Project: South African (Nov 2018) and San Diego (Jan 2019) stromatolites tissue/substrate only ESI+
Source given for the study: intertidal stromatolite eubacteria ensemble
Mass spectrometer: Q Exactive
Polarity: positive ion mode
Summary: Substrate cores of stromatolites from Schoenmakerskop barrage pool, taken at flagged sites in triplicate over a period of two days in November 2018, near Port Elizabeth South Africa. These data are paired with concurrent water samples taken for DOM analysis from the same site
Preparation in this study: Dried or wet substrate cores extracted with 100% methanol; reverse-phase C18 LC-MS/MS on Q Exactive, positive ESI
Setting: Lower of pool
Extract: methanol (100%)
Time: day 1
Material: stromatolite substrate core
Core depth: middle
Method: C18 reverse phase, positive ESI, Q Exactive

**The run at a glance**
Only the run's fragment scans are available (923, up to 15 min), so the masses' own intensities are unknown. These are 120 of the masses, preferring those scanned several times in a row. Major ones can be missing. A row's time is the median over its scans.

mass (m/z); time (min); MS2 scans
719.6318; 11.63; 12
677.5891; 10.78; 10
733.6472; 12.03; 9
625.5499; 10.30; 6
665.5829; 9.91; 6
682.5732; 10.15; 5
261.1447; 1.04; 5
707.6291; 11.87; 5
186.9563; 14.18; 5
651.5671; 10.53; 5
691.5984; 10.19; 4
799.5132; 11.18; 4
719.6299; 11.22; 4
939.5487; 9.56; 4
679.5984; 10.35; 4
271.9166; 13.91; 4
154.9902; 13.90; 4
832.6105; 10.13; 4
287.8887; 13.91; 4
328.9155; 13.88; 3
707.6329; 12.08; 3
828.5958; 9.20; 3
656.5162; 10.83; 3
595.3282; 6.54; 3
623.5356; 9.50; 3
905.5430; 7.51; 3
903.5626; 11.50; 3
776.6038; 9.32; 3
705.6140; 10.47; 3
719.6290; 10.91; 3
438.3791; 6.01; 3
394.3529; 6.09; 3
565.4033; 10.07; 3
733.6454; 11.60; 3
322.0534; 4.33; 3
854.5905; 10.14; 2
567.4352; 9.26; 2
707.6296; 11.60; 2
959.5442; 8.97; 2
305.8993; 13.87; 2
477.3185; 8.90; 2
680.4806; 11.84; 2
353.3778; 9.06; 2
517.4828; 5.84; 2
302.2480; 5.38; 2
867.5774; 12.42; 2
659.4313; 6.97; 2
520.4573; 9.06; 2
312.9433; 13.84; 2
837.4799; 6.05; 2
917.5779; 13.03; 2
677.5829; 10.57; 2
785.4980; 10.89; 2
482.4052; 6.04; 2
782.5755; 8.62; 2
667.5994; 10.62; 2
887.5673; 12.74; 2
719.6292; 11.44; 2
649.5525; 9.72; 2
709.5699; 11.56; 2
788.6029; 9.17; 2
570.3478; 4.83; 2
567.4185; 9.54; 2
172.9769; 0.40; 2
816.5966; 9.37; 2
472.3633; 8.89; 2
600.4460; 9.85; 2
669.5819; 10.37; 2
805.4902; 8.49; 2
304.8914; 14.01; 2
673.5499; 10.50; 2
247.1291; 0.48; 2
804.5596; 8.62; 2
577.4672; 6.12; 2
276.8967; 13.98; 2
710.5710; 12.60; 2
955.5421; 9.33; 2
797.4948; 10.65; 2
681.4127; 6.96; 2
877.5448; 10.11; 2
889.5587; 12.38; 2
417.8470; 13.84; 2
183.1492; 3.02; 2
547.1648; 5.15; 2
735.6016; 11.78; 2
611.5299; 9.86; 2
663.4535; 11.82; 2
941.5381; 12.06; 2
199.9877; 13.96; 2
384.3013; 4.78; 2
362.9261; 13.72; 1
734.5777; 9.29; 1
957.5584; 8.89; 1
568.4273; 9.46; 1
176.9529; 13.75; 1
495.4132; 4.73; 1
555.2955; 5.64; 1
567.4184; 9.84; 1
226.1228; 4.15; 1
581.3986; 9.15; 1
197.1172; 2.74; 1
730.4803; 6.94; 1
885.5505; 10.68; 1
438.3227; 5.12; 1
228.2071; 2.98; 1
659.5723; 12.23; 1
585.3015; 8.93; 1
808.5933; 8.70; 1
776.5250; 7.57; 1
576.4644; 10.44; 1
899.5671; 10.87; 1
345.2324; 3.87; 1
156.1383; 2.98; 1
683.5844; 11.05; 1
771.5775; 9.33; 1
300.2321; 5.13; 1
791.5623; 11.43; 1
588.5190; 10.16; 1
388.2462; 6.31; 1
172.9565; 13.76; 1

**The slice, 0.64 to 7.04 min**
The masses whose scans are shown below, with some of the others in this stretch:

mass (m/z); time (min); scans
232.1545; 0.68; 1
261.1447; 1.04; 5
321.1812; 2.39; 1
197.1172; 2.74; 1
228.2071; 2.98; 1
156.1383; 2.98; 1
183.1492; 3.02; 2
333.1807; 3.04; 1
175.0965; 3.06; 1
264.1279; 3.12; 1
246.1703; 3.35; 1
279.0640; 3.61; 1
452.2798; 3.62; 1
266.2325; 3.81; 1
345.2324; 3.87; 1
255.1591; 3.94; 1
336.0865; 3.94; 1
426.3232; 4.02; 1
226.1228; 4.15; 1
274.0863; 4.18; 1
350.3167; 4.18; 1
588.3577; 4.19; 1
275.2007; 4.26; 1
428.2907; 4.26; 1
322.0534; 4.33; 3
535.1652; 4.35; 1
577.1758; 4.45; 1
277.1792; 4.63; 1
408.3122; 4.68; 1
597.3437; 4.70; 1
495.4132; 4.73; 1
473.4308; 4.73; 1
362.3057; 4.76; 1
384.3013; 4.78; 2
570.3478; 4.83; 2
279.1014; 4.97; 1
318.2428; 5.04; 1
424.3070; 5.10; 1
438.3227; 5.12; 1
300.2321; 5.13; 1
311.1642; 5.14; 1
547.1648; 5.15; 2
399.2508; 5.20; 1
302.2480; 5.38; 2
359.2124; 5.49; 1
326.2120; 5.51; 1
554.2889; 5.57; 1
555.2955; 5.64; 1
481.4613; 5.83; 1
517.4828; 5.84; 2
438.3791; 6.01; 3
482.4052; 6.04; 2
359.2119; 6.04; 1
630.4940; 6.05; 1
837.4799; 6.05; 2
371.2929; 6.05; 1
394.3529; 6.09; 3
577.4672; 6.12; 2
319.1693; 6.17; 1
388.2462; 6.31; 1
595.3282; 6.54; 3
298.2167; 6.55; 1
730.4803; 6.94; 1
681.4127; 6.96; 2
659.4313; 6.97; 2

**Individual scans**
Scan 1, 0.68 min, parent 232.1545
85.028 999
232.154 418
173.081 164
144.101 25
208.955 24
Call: [M+H]+ of CAR 4:0, C11H21NO4 (rule-based lipid annotation).
Peak assignments:
- 85.028 = C4H5O2+ (C7H17NO2 lost)
- 173.081 = C8H13O4+ (C3H9N lost)
- 232.154 = precursor

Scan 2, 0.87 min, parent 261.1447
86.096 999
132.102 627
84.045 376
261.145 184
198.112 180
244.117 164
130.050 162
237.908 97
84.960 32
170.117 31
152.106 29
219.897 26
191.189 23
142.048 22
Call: gamma-Glutamylleucine, C11H20N2O5, [M+H]+, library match (level 2). SMILES CC(C)CC(NC(=O)CCC(N)C(=O)O)C(=O)O Stereochemistry is not determined.
Peak assignments:
- 84.045 = C4H6NO+ (C7H15NO4 lost)
- 86.096 = C5H12N+ (C6H9NO5 lost)
- 130.050 = C5H8NO3+ (C6H13NO2 lost)
- 132.102 = C6H14NO2+ (C5H7NO3 lost)
- 152.106 = C9H14NO+ (C2H7NO4 lost)
- 170.117 = C9H16NO2+ (C2H5NO3 lost)
- 198.112 = C10H16NO3+ (CH5NO2 lost)
- 244.117 = C11H18NO5+ (NH3 lost)
- 261.145 = precursor

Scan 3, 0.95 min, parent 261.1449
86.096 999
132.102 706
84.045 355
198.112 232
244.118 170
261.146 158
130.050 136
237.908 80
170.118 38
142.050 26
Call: Neutral formula C11H20N2O5 ([M+H]+); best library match gamma-Glutamylleucine, SMILES CC(C)CC(NC(=O)CCC(N)C(=O)O)C(=O)O. Isomers are not excluded.
Peak assignments:
- 84.045 = C4H6NO+ (C7H15NO4 lost)
- 86.096 = C5H12N+ (C6H9NO5 lost)
- 130.050 = C5H8NO3+ (C6H13NO2 lost)
- 132.102 = C6H14NO2+ (C5H7NO3 lost)
- 142.050 = C6H8NO3+ (C5H13NO2 lost)
- 170.118 = C9H16NO2+ (C2H5NO3 lost)
- 198.112 = C10H16NO3+ (CH5NO2 lost)
- 244.118 = C11H18NO5+ (NH3 lost)
- 261.146 = precursor

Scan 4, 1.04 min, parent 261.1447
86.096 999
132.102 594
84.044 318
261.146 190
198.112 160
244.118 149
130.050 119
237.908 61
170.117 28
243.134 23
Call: [M+H]+ of gamma-Glutamylleucine (C11H20N2O5); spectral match. CC(C)CC(NC(=O)CCC(N)C(=O)O)C(=O)O No standard was run, so an isomer is possible.
Peak assignments:
- 84.044 = C4H6NO+ (C7H15NO4 lost)
- 86.096 = C5H12N+ (C6H9NO5 lost)
- 130.050 = C5H8NO3+ (C6H13NO2 lost)
- 132.102 = C6H14NO2+ (C5H7NO3 lost)
- 170.117 = C9H16NO2+ (C2H5NO3 lost)
- 198.112 = C10H16NO3+ (CH5NO2 lost)
- 243.134 = C11H19N2O4+ (H2O lost)
- 244.118 = C11H18NO5+ (NH3 lost)
- 261.146 = precursor

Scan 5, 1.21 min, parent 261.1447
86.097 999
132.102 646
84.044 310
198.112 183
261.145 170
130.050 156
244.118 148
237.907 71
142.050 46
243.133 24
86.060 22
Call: C11H20N2O5, seen as [M+H]+. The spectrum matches gamma-Glutamylleucine, CC(C)CC(NC(=O)CCC(N)C(=O)O)C(=O)O (MSI level 2). A positional isomer or stereoisomer could give the same spectrum.
Peak assignments:
- 84.044 = C4H6NO+ (C7H15NO4 lost)
- 86.060 = C4H8NO+ (C7H13NO4 lost)
- 86.097 = C5H12N+ (C6H9NO5 lost)
- 130.050 = C5H8NO3+ (C6H13NO2 lost)
- 132.102 = C6H14NO2+ (C5H7NO3 lost)
- 142.050 = C6H8NO3+ (C5H13NO2 lost)
- 198.112 = C10H16NO3+ (CH5NO2 lost)
- 243.133 = C11H19N2O4+ (H2O lost)
- 244.118 = C11H18NO5+ (NH3 lost)
- 261.145 = precursor

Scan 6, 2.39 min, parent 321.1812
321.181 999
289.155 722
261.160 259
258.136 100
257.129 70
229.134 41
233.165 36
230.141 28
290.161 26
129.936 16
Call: Best ion formula, uncertain: C17H25N2O4+.
Peak assignments:
- 229.134 = C14H17N2O+ (C3H8O3 lost)
- 233.165 = C14H21N2O+ (C3H4O3 lost)
- 257.129 = C15H17N2O2+
- 258.136 = C15H18N2O2+•
- 261.160 = C15H21N2O2+ (C2H4O2 lost)
- 289.155 = C16H21N2O3+ (CH4O lost)
- 321.181 = precursor

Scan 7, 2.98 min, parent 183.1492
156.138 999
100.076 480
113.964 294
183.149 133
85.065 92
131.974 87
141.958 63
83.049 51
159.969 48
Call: Likely formula C10H18N2O ([M+H]+, ion C10H19N2O+).
Peak assignments:
- 83.049 = C5H7O+ (C5H12N2 lost)
- 85.065 = C5H9O+ (C5H10N2 lost)
- 100.076 = C5H10NO+ (C5H9N lost)
- 156.138 = C9H18NO+ (HCN lost)
- 183.149 = precursor

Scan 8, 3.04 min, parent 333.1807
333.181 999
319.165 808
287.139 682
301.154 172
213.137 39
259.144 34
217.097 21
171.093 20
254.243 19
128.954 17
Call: Likely formula C18H24N2O4 ([M+H]+, ion C18H25N2O4+).
Peak assignments:
- 259.144 = C15H19N2O2+ (C3H6O2 lost)
- 287.139 = C16H19N2O3+ (C2H6O lost)
- 301.154 = C17H21N2O3+ (CH4O lost)
- 319.165 = C17H23N2O4+ (CH2 lost)
- 333.181 = precursor

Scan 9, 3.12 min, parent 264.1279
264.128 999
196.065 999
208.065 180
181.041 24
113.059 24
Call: Likely formula C12H17N5S ([M+H]+, ion C12H18N5S+). Class: Imidazopyrimidines.
Peak assignments:
- 196.065 = C7H10N5S+ (C5H8 lost)
- 208.065 = C8H10N5S+ (C4H8 lost)
- 264.128 = precursor
Candidates for C12H17N5S [M+H]+, with the chance of each:
- CSc1nc(NCC=C(C)C)c2ncn(C)c2n1, p=50%
- CSc1nc(NCC=C(C)C)c2c(ncn2C)n1, p=9%
- CSc1nc(NCC=C(C)C)c2n[nH]c(C)c2n1, p=3%
- none of these, p=38%

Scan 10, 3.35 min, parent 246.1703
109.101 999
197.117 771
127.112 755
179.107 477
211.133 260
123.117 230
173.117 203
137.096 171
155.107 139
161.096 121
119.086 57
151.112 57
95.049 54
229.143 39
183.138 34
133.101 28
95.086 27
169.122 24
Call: The ion is C12H24NO4+. Class: Keto acids and derivatives.
Peak assignments:
- 95.049 = C6H7O+
- 109.101 = C8H13+ (C4H11NO4 lost)
- 119.086 = C9H11+
- 123.117 = C9H15+ (C3H9NO4 lost)
- 127.112 = C8H15O+ (C4H9NO3 lost)
- 137.096 = C9H13O+
- 151.112 = C10H15O+
- 155.107 = C9H15O2+ (C3H9NO2 lost)
- 161.096 = C11H13O+
- 173.117 = C9H17O3+ (C3H7NO lost)
- 179.107 = C11H15O2+
- 197.117 = C11H17O3+
- 211.133 = C12H19O3+ (H2O + NH3 lost)

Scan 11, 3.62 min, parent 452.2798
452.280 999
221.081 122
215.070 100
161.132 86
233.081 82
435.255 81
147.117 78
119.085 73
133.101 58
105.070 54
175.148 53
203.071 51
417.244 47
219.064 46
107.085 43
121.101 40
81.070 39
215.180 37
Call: The ion is C28H38NO4+.
Peak assignments:
- 81.070 = C6H9+
- 105.070 = C8H9+
- 107.085 = C8H11+
- 119.085 = C9H11+
- 121.101 = C9H13+
- 133.101 = C10H13+
- 147.117 = C11H15+
- 161.132 = C12H17+
- 175.148 = C13H19+
- 203.071 = C12H11O3+
- 215.070 = C13H11O3+
- 215.180 = C16H23+
- 219.064 = C12H11O4+
- 221.081 = C12H13O4+
- 233.081 = C13H13O4+
- 417.244 = C28H33O3+ (H2O + NH3 lost)
- 435.255 = C28H35O4+ (NH3 lost)
- 452.280 = precursor

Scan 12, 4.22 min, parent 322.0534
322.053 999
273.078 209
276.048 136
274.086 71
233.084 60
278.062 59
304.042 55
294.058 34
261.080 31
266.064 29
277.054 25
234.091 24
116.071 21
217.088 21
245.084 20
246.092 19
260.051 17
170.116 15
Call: Likely formula C18H11NO3S ([M+H]+, ion C18H12NO3S+).
Peak assignments:
- 217.088 = C16H11N+•
- 233.084 = C16H11NO+•
- 234.091 = C16H12NO+ (C2O2S lost)
- 246.092 = C17H12NO+ (CO2S lost)
- 261.080 = C17H11NO2+•
- 266.064 = C16H12NOS+ (C2O2 lost)
- 273.078 = C18H11NO2+•
- 274.086 = C18H12NO2+ (OS lost)
- 276.048 = C17H10NOS+ (CH2O2 lost)
- 277.054 = C17H11NOS+•
- 278.062 = C17H12NOS+ (CO2 lost)
- 294.058 = C17H12NO2S+ (CO lost)
- 304.042 = C18H10NO2S+ (H2O lost)
- 322.053 = precursor

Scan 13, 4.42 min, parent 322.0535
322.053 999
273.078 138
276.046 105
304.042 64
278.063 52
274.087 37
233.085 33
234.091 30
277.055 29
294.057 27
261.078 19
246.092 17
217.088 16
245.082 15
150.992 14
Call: Likely formula C18H11NO3S ([M+H]+, ion C18H12NO3S+).
Peak assignments:
- 217.088 = C16H11N+•
- 233.085 = C16H11NO+•
- 234.091 = C16H12NO+ (C2O2S lost)
- 246.092 = C17H12NO+ (CO2S lost)
- 261.078 = C17H11NO2+•
- 273.078 = C18H11NO2+•
- 274.087 = C18H12NO2+ (OS lost)
- 276.046 = C17H10NOS+ (CH2O2 lost)
- 277.055 = C17H11NOS+•
- 278.063 = C17H12NOS+ (CO2 lost)
- 294.057 = C17H12NO2S+ (CO lost)
- 304.042 = C18H10NO2S+ (H2O lost)
- 322.053 = precursor

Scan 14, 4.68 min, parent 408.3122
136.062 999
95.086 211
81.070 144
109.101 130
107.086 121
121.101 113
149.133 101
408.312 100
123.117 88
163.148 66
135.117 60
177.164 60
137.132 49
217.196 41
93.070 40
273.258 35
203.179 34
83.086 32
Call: Likely formula C25H37N5 ([M+H]+, ion C25H38N5+).
Peak assignments:
- 81.070 = C6H9+
- 93.070 = C7H9+
- 95.086 = C7H11+
- 107.086 = C8H11+
- 109.101 = C8H13+
- 121.101 = C9H13+
- 123.117 = C9H15+
- 135.117 = C10H15+
- 136.062 = C5H6N5+
- 137.132 = C10H17+
- 149.133 = C11H17+
- 163.148 = C12H19+
- 177.164 = C13H21+
- 217.196 = C16H25+ (C9H13N5 lost)
- 408.312 = precursor
Candidates for C25H37N5 [M+H]+, with the chance of each:
- C=C1CCC2C(C)(C)CCCC2(C)C1CCC(C)=CCn1cnc2ncnc(N)c21 (in silico), p=7%
- CC(C)=CCCC(C)=CCCC(C)=CCCC(C)=CCn1cnc2ncnc(N)c21, p=5%
- CC(=CCn1cnc2ncnc(N)c21)CCC1(C)C(C)CCC2(C)C(C)=CCCC21 (in silico), p=4%
- CC(=CCn1cnc2ncnc(N)c21)CCC1(C)C2=CCCC(C)(C)C2CCC1C (in silico), p=3%
- none of these, p=81%

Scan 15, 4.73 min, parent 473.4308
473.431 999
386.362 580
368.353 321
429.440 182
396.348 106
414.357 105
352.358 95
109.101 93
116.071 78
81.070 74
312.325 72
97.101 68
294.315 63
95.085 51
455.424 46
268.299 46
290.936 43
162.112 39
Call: Best ion formula, uncertain: C27H57N2O4+.
Peak assignments:
- 81.070 = C6H9+
- 95.085 = C7H11+
- 97.101 = C7H13+
- 109.101 = C8H13+
- 116.071 = C5H10NO2+
- 162.112 = C7H16NO3+
- 268.299 = C18H38N+
- 294.315 = C20H40N+ (C7H17NO4 lost)
- 312.325 = C20H42NO+ (C7H15NO3 lost)
- 352.358 = C23H46NO+ (C4H11NO3 lost)
- 368.353 = C23H46NO2+ (C4H11NO2 lost)
- 386.362 = C23H48NO3+ (C4H9NO lost)
- 396.348 = C24H46NO3+
- 414.357 = C24H48NO4+ (C3H9N lost)
- 429.440 = C26H57N2O2+ (CO2 lost)
- 473.431 = precursor

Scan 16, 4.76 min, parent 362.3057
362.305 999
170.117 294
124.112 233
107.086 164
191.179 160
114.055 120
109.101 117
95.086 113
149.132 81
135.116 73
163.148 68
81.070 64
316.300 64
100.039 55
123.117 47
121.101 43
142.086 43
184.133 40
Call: The ion is C23H40NO2+.
Peak assignments:
- 81.070 = C6H9+
- 95.086 = C7H11+
- 100.039 = C4H6NO2+
- 107.086 = C8H11+
- 109.101 = C8H13+
- 114.055 = C5H8NO2+
- 121.101 = C9H13+
- 123.117 = C9H15+
- 124.112 = C8H14N+
- 135.116 = C10H15+
- 142.086 = C7H12NO2+
- 149.132 = C11H17+
- 163.148 = C12H19+ (C11H21NO2 lost)
- 170.117 = C9H16NO2+ (C14H24 lost)
- 184.133 = C10H18NO2+ (C13H22 lost)
- 191.179 = C14H23+ (C9H17NO2 lost)
- 316.300 = C22H38N+ (CH2O2 lost)
- 362.305 = precursor

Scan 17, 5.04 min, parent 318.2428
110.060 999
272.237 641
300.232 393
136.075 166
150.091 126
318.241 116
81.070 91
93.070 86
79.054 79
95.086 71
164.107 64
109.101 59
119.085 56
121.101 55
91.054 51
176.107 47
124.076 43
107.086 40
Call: Likely formula C20H31NO2 ([M+H]+, ion C20H32NO2+).
Peak assignments:
- 79.054 = C6H7+
- 81.070 = C6H9+
- 91.054 = C7H7+
- 93.070 = C7H9+
- 95.086 = C7H11+
- 109.101 = C8H13+
- 110.060 = C6H8NO+
- 119.085 = C9H11+ (C11H21NO2 lost)
- 121.101 = C9H13+ (C11H19NO2 lost)
- 124.076 = C7H10NO+ (C13H22O lost)
- 136.075 = C8H10NO+ (C12H22O lost)
- 150.091 = C9H12NO+ (C11H20O lost)
- 164.107 = C10H14NO+ (C10H18O lost)
- 176.107 = C11H14NO+ (C9H18O lost)
- 272.237 = C19H30N+ (CH2O2 lost)
- 300.232 = C20H30NO+ (H2O lost)
- 318.241 = precursor

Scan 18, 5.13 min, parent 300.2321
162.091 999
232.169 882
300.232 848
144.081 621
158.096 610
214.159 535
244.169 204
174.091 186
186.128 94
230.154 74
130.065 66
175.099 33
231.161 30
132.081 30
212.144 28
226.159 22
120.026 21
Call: Likely formula C20H29NO ([M+H]+, ion C20H30NO+).
Peak assignments:
- 130.065 = C9H8N+ (C11H22O lost)
- 144.081 = C10H10N+ (C10H20O lost)
- 158.096 = C11H12N+ (C9H18O lost)
- 162.091 = C10H12NO+ (C10H18 lost)
- 174.091 = C11H12NO+ (C9H18 lost)
- 186.128 = C13H16N+ (C7H14O lost)
- 214.159 = C15H20N+ (C5H10O lost)
- 230.154 = C15H20NO+ (C5H10 lost)
- 232.169 = C15H22NO+ (C5H8 lost)
- 244.169 = C16H22NO+ (C4H8 lost)
- 300.232 = precursor

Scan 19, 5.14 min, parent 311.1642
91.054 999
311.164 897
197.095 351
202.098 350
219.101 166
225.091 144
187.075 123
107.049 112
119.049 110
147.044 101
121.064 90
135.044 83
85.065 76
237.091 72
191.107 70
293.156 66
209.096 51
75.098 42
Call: The ion is C20H23O3+.
Peak assignments:
- 85.065 = C5H9O+
- 91.054 = C7H7+
- 107.049 = C7H7O+
- 119.049 = C8H7O+ (C12H16O2 lost)
- 121.064 = C8H9O+ (C12H14O2 lost)
- 135.044 = C8H7O2+ (C12H16O lost)
- 147.044 = C9H7O2+ (C11H16O lost)
- 187.075 = C12H11O2+ (C8H12O lost)
- 191.107 = C12H15O2+ (C8H8O lost)
- 197.095 = C14H13O+ (C6H10O2 lost)
- 202.098 = C13H14O2+•
- 209.096 = C15H13O+ (C5H10O2 lost)
- 219.101 = C13H15O3+ (C7H8 lost)
- 225.091 = C15H13O2+ (C5H10O lost)
- 237.091 = C16H13O2+ (C4H10O lost)
- 311.164 = precursor

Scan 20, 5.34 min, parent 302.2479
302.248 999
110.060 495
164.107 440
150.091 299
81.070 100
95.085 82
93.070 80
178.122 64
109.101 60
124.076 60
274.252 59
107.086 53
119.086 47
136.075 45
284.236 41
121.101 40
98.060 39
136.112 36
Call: The ion is C20H32NO+.
Peak assignments:
- 81.070 = C6H9+
- 93.070 = C7H9+
- 95.085 = C7H11+
- 98.060 = C5H8NO+
- 107.086 = C8H11+ (C12H21NO lost)
- 109.101 = C8H13+ (C12H19NO lost)
- 110.060 = C6H8NO+ (C14H24 lost)
- 119.086 = C9H11+ (C11H21NO lost)
- 121.101 = C9H13+ (C11H19NO lost)
- 124.076 = C7H10NO+ (C13H22 lost)
- 136.075 = C8H10NO+ (C12H22 lost)
- 136.112 = C9H14N+ (C11H18O lost)
- 150.091 = C9H12NO+ (C11H20 lost)
- 164.107 = C10H14NO+ (C10H18 lost)
- 178.122 = C11H16NO+ (C9H16 lost)
- 274.252 = C19H32N+ (CO lost)
- 284.236 = C20H30N+ (H2O lost)
- 302.248 = precursor

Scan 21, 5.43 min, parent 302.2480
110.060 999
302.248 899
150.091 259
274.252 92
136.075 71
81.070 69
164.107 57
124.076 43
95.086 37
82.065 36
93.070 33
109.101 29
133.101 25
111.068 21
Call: The ion is C20H32NO+.
Peak assignments:
- 81.070 = C6H9+
- 110.060 = C6H8NO+ (C14H24 lost)
- 124.076 = C7H10NO+ (C13H22 lost)
- 136.075 = C8H10NO+ (C12H22 lost)
- 150.091 = C9H12NO+ (C11H20 lost)
- 164.107 = C10H14NO+ (C10H18 lost)
- 274.252 = C19H32N+ (CO lost)
- 302.248 = precursor

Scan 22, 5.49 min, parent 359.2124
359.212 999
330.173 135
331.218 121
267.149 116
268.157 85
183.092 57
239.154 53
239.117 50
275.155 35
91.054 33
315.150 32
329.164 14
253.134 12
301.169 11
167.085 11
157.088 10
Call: Likely formula C24H26N2O ([M+H]+, ion C24H27N2O+).
Peak assignments:
- 91.054 = C7H7+
- 167.085 = C13H11+ (C11H16N2O lost)
- 183.092 = C12H11N2+ (C12H16O lost)
- 239.117 = C15H15N2O+ (C9H12 lost)
- 239.154 = C16H19N2+ (C8H8O lost)
- 253.134 = C16H17N2O+ (C8H10 lost)
- 267.149 = C17H19N2O+ (C7H8 lost)
- 268.157 = C17H20N2O+•
- 275.155 = C19H19N2+ (C5H8O lost)
- 301.169 = C21H21N2+ (C3H6O lost)
- 315.150 = C21H19N2O+ (C3H8 lost)
- 329.164 = C22H21N2O+ (C2H6 lost)
- 330.173 = C22H22N2O+•
- 331.218 = C23H27N2+ (CO lost)
- 359.212 = precursor

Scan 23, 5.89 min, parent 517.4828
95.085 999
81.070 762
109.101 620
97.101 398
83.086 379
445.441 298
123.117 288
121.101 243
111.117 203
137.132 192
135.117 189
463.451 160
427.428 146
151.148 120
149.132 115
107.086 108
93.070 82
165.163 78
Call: Likely formula C31H64O5 ([M+H]+, ion C31H65O5+).
Peak assignments:
- 81.070 = C6H9+
- 83.086 = C6H11+
- 93.070 = C7H9+
- 95.085 = C7H11+
- 97.101 = C7H13+
- 107.086 = C8H11+
- 109.101 = C8H13+
- 111.117 = C8H15+
- 121.101 = C9H13+
- 123.117 = C9H15+
- 135.117 = C10H15+
- 137.132 = C10H17+
- 149.132 = C11H17+
- 151.148 = C11H19+
- 165.163 = C12H21+
- 427.428 = C31H55+
- 445.441 = C31H57O+
- 463.451 = C31H59O2+ (3 H2O lost)

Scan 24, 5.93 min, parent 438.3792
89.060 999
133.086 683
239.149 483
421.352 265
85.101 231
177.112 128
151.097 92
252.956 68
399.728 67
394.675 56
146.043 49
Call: Likely formula C23H48O6 ([M+NH4]+, ion C23H52NO6+). Class: Organooxygen compounds.
Peak assignments:
- 85.101 = C6H13+
- 151.097 = C6H15O4+
- 239.149 = C10H23O6+ (C13H29N lost)
- 421.352 = C23H49O6+ (NH3 lost)

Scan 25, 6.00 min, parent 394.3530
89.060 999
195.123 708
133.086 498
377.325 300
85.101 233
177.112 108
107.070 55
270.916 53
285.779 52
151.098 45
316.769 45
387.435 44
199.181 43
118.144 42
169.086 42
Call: Likely formula C21H44O5 ([M+NH4]+, ion C21H48NO5+).
Peak assignments:
- 85.101 = C6H13+
- 107.070 = C4H11O3+
- 195.123 = C8H19O5+ (C13H29N lost)
- 377.325 = C21H45O5+ (NH3 lost)
Candidates for C21H44O5 [M+NH4]+, with the chance of each:
- 2-[2-[2-(2-tridecoxyethoxy)ethoxy]ethoxy]ethanol, CCCCCCCCCCCCCOCCOCCOCCOCCO, p=13%
- 2-[2-[2-(2-tridecan-7-yloxyethoxy)ethoxy]ethoxy]ethanol, CCCCCCC(CCCCCC)OCCOCCOCCOCCO, p=6%
- CCCCCCCCCCCC(C)OCCOCCOCCOCCO (in silico), p=4%
- none of these, p=77%

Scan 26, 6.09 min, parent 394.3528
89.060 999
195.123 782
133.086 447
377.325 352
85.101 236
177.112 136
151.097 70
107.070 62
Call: Likely formula C21H44O5 ([M+NH4]+, ion C21H48NO5+).
Peak assignments:
- 85.101 = C6H13+
- 107.070 = C4H11O3+
- 151.097 = C6H15O4+
- 195.123 = C8H19O5+ (C13H29N lost)
- 377.325 = C21H45O5+ (NH3 lost)
Candidates for C21H44O5 [M+NH4]+, with the chance of each:
- 2-[2-[2-(2-tridecoxyethoxy)ethoxy]ethoxy]ethanol, CCCCCCCCCCCCCOCCOCCOCCOCCO, p=13%
- 2-[2-[2-(2-tridecan-7-yloxyethoxy)ethoxy]ethoxy]ethanol, CCCCCCC(CCCCCC)OCCOCCOCCOCCO, p=6%
- CCCCCCCCCCCC(C)OCCOCCOCCOCCO (in silico), p=4%
- none of these, p=77%

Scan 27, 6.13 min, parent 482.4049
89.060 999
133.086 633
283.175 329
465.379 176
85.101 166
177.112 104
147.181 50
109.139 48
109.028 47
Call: Likely formula C25H52O7 ([M+NH4]+, ion C25H56NO7+). Class: Organooxygen compounds.
Peak assignments:
- 85.101 = C6H13+
- 109.028 = C6H5O2+
- 283.175 = C12H27O7+ (C13H29N lost)
- 465.379 = C25H53O7+ (NH3 lost)
Candidates for C25H52O7 [M+NH4]+, with the chance of each:
- CCCCCCCCCCCCCOCCOCCOCCOCCOCCOCCO, p=28%
- CCCCCCCCCCCC(C)OCCOCCOCCOCCOCCOCCO (in silico), p=6%
- none of these, p=66%

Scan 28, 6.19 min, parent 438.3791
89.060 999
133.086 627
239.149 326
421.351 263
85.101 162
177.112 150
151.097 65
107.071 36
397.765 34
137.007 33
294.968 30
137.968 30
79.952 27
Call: Likely formula C23H48O6 ([M+NH4]+, ion C23H52NO6+).
Peak assignments:
- 85.101 = C6H13+
- 151.097 = C6H15O4+
- 239.149 = C10H23O6+ (C13H29N lost)
- 421.351 = C23H49O6+ (NH3 lost)

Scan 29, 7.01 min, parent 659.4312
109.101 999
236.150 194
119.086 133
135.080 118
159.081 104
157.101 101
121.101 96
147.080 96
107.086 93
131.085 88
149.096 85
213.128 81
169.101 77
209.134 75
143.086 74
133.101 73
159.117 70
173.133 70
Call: [M+H]+ of C42H58O6. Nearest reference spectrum Fucoxanthin, CC(=O)OC1CC(C)(C)C(=C=CC(C)=CC=CC(C)=CC=CC=C(C)C=CC=C(C)C(=O)CC23OC2(C)CC(O)CC3(C)C)C(C)(O)C1; the fit is partial, so an isomer is as likely.
Peak assignments:
- 107.086 = C8H11+
- 109.101 = C8H13+
- 119.086 = C9H11+
- 121.101 = C9H13+
- 131.085 = C10H11+
- 133.101 = C10H13+
- 135.080 = C9H11O+
- 143.086 = C11H11+
- 147.080 = C10H11O+
- 149.096 = C10H13O+
- 157.101 = C12H13+
- 159.081 = C11H11O+
- 159.117 = C12H15+
- 169.101 = C13H13+
- 173.133 = C13H17+
- 213.128 = C15H17O+

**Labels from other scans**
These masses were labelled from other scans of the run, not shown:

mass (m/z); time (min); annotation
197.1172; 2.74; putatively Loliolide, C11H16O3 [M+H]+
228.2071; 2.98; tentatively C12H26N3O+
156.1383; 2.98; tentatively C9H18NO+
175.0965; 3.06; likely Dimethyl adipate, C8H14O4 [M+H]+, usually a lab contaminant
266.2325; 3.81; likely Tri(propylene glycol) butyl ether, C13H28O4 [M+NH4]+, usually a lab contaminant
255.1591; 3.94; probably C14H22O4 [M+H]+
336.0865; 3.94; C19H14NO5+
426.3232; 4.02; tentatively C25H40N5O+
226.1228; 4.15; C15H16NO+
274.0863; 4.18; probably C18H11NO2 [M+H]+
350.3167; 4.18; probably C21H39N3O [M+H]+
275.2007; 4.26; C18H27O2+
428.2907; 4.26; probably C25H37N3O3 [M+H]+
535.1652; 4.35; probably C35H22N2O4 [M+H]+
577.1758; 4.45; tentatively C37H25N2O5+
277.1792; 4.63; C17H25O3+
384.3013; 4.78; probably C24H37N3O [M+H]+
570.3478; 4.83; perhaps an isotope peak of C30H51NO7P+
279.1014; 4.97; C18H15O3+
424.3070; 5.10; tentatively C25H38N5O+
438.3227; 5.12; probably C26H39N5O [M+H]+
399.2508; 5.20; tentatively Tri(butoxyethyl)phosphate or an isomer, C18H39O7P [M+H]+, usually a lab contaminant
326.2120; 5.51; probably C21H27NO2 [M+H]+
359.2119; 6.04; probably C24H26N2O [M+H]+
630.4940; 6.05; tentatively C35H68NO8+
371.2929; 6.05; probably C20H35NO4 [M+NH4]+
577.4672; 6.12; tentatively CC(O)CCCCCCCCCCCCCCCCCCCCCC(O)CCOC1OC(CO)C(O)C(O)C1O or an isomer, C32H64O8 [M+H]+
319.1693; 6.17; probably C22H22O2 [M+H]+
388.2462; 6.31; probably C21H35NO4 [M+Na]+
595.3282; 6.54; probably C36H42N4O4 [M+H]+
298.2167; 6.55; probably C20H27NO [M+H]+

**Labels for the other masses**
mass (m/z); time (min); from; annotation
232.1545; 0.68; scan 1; CAR 4:0, C11H21NO4 [M+H]+
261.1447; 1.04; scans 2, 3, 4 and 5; putatively gamma-Glutamylleucine or an isomer, C11H20N2O5 [M+H]+
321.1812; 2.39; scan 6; tentatively C17H25N2O4+
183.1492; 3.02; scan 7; probably C10H18N2O [M+H]+
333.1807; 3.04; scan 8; probably C18H24N2O4 [M+H]+
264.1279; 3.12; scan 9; probably C12H17N5S [M+H]+
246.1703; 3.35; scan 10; C12H24NO4+
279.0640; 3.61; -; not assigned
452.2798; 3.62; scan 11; C28H38NO4+
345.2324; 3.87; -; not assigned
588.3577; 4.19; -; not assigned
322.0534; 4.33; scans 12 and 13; probably C18H11NO3S [M+H]+
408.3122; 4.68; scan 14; probably C25H37N5 [M+H]+
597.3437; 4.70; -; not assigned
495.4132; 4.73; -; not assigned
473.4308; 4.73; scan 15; tentatively C27H57N2O4+
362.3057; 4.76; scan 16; C23H40NO2+
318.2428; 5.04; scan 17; probably C20H31NO2 [M+H]+
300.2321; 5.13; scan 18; probably C20H29NO [M+H]+
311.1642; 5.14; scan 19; C20H23O3+
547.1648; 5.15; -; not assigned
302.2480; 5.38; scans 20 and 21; C20H32NO+
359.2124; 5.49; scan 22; probably C24H26N2O [M+H]+
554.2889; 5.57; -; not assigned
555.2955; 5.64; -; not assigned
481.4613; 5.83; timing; probably [M+H-2H2O]+ of the molecule that gives 517.4828 (C31H64O5)
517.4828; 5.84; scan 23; probably C31H64O5 [M+H]+
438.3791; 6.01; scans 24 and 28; probably C23H48O6 [M+NH4]+
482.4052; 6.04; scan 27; probably C25H52O7 [M+NH4]+
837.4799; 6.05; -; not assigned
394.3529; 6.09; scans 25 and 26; probably C21H44O5 [M+NH4]+
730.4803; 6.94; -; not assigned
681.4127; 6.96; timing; probably [M+Na]+ of the molecule that gives 659.4313 (tentatively Fucoxanthin or an isomer)
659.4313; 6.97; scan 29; tentatively Fucoxanthin or an isomer, C42H58O6 [M+H]+

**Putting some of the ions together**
- At 5.84 min, 2 masses probably come from one molecule, C31H64O5: 517.4828 [M+H]+ and 481.4613 [M+H-2H2O]+.
- At 6.97 min, 2 masses probably come from one molecule, tentatively Fucoxanthin or an isomer (C42H58O6): 659.4313 [M+H]+ and 681.4127 [M+Na]+.